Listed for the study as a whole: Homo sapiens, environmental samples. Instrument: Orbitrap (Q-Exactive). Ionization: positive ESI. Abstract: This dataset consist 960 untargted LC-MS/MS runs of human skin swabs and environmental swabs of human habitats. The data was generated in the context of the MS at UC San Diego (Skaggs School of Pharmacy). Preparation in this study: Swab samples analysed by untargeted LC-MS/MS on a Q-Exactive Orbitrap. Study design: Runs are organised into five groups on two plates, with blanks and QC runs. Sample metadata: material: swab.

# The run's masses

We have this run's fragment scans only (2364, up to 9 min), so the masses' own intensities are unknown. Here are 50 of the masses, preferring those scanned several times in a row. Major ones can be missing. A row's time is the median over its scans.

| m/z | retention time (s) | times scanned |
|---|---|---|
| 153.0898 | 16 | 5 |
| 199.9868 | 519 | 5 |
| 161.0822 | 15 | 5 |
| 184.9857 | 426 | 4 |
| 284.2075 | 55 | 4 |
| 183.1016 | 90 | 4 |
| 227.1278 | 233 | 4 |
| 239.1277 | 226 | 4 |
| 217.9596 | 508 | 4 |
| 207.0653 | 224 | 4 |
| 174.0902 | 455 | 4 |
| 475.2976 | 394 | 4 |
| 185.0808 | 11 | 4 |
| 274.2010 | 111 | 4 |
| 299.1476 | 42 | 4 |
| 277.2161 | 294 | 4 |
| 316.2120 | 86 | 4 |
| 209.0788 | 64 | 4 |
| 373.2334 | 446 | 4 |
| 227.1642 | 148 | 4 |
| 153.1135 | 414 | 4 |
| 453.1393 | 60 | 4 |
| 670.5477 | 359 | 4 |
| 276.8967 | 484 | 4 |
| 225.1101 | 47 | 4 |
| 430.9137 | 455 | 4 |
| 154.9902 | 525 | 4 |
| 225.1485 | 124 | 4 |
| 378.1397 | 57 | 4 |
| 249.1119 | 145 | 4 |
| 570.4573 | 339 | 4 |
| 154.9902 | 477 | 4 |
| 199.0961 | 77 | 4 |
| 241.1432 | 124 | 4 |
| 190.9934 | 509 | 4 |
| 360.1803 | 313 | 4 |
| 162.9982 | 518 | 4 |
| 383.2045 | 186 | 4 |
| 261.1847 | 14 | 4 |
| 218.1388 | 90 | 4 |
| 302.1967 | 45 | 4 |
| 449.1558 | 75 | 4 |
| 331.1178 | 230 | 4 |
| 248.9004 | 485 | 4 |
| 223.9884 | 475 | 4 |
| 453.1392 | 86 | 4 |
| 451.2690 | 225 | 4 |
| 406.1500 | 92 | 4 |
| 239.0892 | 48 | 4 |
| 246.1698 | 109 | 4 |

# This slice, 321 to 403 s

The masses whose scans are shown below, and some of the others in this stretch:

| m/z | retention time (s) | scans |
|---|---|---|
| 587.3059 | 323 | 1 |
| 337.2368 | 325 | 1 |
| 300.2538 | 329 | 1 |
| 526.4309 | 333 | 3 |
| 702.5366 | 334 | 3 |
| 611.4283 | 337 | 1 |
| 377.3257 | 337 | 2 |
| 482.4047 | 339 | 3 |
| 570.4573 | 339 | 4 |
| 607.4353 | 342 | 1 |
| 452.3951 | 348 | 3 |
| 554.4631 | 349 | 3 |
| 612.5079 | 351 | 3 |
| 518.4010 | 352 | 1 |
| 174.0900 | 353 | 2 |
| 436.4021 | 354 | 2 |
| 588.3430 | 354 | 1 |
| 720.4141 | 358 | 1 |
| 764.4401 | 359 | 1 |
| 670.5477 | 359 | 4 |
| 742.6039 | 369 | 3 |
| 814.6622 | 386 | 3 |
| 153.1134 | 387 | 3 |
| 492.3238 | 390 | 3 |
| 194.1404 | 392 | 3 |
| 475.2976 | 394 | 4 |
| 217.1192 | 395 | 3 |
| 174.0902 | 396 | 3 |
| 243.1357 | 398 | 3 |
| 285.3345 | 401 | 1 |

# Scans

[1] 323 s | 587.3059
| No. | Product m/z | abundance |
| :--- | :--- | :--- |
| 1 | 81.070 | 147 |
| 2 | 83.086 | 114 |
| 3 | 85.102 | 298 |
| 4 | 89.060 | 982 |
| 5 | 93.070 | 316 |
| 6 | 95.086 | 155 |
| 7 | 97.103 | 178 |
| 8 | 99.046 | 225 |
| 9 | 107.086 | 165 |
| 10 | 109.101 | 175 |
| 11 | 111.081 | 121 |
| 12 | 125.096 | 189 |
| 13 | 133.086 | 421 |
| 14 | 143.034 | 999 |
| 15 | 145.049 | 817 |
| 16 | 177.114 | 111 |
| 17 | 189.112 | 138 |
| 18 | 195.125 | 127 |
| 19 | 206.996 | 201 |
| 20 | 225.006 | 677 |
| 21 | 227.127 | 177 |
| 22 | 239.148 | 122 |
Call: Low-mass fragments fit 111.081 C7H11O+, 109.101 C8H13+, 107.086 C8H11+, 95.086 C7H11+, 93.070 C7H9+, 89.060 C4H9O2+, 85.102 C6H13+, 83.086 C6H11+, 81.070 C6H9+.

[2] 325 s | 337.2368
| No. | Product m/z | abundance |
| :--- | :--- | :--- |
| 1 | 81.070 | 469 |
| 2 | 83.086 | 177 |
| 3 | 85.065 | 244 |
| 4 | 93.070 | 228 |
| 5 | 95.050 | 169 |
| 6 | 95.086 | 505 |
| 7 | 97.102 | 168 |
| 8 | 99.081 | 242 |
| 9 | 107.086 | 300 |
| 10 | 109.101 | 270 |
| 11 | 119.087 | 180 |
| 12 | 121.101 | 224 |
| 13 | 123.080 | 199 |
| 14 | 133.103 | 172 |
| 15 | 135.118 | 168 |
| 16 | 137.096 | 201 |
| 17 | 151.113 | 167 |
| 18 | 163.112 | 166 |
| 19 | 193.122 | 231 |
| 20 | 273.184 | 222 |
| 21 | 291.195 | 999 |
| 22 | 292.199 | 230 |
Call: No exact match. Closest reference: FA 18:3;O2 ([M+H-H2O]+ 293.2111), shifted by +44.0262 (+C2H4O). That gives C20H33O4+. Treat the relationship as a lead only.
Peaks:
81.070 = C6H9+
83.086 = C6H11+
85.065 = C5H9O+
93.070 = C7H9+
95.050 = C6H7O+
95.086 = C7H11+
97.102 = C7H13+
99.081 = C6H11O+
107.086 = C8H11+
109.101 = C8H13+
137.096 = C9H13O+
163.112 = C11H15O+
193.122 = C12H17O2+

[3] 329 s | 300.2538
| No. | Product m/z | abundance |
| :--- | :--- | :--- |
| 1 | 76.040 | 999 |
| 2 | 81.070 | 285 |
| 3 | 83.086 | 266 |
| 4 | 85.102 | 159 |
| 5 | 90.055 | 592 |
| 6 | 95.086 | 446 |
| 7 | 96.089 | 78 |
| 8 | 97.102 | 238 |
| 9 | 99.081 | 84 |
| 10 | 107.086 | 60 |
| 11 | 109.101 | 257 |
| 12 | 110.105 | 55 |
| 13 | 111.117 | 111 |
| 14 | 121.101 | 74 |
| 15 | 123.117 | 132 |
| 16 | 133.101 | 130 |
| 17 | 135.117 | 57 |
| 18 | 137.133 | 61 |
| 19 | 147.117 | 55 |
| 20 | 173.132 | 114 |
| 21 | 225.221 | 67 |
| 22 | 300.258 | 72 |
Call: Level 3: C17H33NO3 | [M+H]+ | Gly-C15:0 or isomer | CCCCCCCCCCCCCCC(=O)NCC(=O)O Chain isomers are possible.
Peaks:
76.040 = C2H6NO2+
81.070 = C6H9+
83.086 = C6H11+
85.102 = C6H13+
95.086 = C7H11+
97.102 = C7H13+
109.101 = C8H13+
111.117 = C8H15+
123.117 = C9H15+
137.133 = C10H17+
225.221 = C15H29O+ (C2H5NO2 lost)

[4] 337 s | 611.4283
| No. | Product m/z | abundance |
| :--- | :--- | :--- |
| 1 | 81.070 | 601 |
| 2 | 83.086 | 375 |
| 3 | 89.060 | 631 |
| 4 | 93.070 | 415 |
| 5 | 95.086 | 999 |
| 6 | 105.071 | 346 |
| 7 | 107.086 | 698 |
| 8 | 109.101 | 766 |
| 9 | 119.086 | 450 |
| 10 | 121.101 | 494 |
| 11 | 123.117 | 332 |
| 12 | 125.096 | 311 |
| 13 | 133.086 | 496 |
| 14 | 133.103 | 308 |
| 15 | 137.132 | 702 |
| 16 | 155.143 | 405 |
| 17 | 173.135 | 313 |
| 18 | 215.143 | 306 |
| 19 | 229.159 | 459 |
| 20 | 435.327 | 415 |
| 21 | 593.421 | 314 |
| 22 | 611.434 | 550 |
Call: The ion is C38H59O6+.
Peaks:
81.070 = C6H9+
83.086 = C6H11+
93.070 = C7H9+
95.086 = C7H11+
107.086 = C8H11+
109.101 = C8H13+
119.086 = C9H11+
123.117 = C9H15+
137.132 = C10H17+
155.143 = C10H19O+
215.143 = C15H19O+
229.159 = C16H21O+
435.327 = C30H43O2+
593.421 = C38H57O5+ (H2O lost)
611.434 = C38H59O6+ (precursor)

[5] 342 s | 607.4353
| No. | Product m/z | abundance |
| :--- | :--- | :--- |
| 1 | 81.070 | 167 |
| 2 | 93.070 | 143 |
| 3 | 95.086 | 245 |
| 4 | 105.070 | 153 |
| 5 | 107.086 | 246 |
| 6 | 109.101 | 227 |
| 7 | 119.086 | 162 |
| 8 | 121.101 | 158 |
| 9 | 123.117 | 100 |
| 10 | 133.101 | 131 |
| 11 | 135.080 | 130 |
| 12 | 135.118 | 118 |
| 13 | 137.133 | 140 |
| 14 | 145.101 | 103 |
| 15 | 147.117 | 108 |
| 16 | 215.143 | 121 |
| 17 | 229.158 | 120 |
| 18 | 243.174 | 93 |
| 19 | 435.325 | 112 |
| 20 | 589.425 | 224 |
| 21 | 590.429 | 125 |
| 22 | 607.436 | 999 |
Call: Ion formula probably C39H59O5+. This ion alone may not settle the call.
Peaks:
81.070 = C6H9+
93.070 = C7H9+
95.086 = C7H11+
105.070 = C8H9+
107.086 = C8H11+
109.101 = C8H13+
119.086 = C9H11+
123.117 = C9H15+
133.101 = C10H13+
137.133 = C10H17+
145.101 = C11H13+
147.117 = C11H15+
215.143 = C15H19O+
229.158 = C16H21O+
243.174 = C17H23O+
435.325 = C30H43O2+
589.425 = C39H57O4+ (H2O lost)
607.436 = C39H59O5+ (precursor)

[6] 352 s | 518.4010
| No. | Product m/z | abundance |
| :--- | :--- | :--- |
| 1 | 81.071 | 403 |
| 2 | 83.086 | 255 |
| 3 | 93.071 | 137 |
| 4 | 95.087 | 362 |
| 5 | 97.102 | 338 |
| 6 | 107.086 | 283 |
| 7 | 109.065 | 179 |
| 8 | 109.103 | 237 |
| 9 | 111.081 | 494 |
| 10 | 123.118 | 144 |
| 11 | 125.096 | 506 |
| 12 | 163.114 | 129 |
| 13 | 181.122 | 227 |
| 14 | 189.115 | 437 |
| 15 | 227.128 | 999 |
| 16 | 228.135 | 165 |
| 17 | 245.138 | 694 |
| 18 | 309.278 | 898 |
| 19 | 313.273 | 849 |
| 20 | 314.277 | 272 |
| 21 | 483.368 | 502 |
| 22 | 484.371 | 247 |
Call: The ion is C28H56NO7+. Class: Glycerolipids.
Peaks:
81.071 = C6H9+
83.086 = C6H11+
97.102 = C7H13+
107.086 = C8H11+
109.065 = C7H9O+
111.081 = C7H11O+
181.122 = C11H17O2+
189.115 = C12H15NO+•
227.128 = C12H19O4+
245.138 = C12H21O5+
309.278 = C20H37O2+
313.273 = C19H37O3+
483.368 = C28H51O6+ (H2O + NH3 lost)

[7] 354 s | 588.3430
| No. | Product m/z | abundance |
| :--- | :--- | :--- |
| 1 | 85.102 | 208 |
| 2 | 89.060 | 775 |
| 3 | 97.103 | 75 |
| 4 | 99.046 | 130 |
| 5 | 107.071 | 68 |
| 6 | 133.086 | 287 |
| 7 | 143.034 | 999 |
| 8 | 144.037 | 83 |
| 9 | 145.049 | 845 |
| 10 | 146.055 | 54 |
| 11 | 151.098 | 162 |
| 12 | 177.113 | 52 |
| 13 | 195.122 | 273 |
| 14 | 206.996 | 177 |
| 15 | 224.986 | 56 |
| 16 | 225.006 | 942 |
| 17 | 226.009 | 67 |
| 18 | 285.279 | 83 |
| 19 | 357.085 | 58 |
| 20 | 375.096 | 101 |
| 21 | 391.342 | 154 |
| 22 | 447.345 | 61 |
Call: Low-mass fragments fit 107.071 C4H11O3+, 89.060 C4H9O2+, 85.102 C6H13+.

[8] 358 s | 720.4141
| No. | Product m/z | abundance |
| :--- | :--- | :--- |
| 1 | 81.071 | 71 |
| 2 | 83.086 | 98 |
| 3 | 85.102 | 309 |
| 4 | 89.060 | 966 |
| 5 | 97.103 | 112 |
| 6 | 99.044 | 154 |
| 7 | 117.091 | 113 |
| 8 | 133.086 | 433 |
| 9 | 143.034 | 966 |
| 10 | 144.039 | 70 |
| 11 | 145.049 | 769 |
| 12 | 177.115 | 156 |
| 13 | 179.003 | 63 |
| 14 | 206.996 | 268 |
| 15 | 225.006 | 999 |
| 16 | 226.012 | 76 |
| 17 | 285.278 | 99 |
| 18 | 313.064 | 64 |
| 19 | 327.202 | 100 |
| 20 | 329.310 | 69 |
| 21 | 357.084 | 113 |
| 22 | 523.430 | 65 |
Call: Low-mass fragments fit 117.091 C6H13O2+, 99.044 C5H7O2+, 89.060 C4H9O2+, 85.102 C6H13+, 83.086 C6H11+. Candidate ion formulas, none certain: C39H62NO9S+, score 0.12.

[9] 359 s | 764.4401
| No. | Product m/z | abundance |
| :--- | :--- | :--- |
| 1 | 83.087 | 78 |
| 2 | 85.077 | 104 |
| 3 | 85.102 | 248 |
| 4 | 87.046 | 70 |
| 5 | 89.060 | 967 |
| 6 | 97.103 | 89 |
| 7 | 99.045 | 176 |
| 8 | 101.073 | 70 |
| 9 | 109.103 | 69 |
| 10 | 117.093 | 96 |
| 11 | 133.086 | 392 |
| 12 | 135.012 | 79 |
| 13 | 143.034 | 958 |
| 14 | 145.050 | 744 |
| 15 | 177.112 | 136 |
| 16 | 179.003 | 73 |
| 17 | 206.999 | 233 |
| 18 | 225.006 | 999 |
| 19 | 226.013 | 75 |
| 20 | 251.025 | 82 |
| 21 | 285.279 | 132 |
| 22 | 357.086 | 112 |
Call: Low-mass fragments fit 133.086 C6H13O3+, 99.045 C5H7O2+, 89.060 C4H9O2+, 85.102 C6H13+, 85.077 C4H9N2+.

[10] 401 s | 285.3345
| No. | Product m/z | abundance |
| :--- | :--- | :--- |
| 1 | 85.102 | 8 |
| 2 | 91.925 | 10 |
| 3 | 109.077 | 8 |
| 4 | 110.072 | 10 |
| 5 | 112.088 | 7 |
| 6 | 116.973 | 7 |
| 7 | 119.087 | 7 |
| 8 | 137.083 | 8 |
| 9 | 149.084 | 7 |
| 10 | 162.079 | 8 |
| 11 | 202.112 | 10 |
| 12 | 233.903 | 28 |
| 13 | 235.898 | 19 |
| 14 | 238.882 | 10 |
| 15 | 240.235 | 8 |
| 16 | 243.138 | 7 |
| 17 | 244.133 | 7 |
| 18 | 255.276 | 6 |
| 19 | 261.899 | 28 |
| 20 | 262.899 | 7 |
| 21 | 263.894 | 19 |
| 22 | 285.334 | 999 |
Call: No confident match or formula.

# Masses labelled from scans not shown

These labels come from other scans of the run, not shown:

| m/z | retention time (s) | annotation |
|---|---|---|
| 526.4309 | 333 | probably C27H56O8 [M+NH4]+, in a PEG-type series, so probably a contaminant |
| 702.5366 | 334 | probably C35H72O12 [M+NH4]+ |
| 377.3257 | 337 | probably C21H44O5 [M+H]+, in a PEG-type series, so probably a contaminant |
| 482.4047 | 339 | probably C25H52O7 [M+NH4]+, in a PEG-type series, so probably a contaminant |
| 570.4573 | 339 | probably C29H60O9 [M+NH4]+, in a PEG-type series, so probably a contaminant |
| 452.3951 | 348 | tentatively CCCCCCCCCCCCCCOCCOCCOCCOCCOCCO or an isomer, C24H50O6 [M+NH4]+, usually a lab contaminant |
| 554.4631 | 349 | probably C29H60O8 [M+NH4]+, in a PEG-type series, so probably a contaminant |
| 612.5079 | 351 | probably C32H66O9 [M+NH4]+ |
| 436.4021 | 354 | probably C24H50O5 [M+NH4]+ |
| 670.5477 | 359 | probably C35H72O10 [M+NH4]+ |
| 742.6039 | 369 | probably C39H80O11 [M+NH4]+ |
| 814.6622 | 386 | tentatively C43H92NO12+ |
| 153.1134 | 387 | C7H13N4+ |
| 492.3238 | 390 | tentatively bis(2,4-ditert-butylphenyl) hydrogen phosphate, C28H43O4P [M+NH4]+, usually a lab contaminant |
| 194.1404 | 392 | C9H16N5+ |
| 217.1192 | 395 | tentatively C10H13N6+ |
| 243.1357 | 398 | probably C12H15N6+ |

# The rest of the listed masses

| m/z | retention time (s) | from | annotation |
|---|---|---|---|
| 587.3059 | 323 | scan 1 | no label |
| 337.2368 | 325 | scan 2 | C20H33O4+ |
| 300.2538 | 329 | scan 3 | tentatively Gly-C15:0 or an isomer, C17H33NO3 [M+H]+ |
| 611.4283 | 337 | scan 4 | C38H59O6+ |
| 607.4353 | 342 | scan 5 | tentatively C39H59O5+ |
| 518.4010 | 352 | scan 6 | C28H56NO7+ |
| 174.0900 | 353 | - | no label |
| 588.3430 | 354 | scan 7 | no label |
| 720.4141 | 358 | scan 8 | no label |
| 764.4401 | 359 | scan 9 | no label |
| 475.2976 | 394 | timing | probably [M+H]+ of the molecule that gives 492.3238 (C28H43O4P), usually a lab contaminant |
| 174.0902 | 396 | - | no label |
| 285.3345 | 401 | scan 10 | no label |

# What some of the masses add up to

- At 390 s, 2 masses probably come from one molecule, tentatively bis(2,4-ditert-butylphenyl) hydrogen phosphate (C28H43O4P), usually a lab contaminant: 492.3238 [M+NH4]+ and 475.2976 [M+H]+.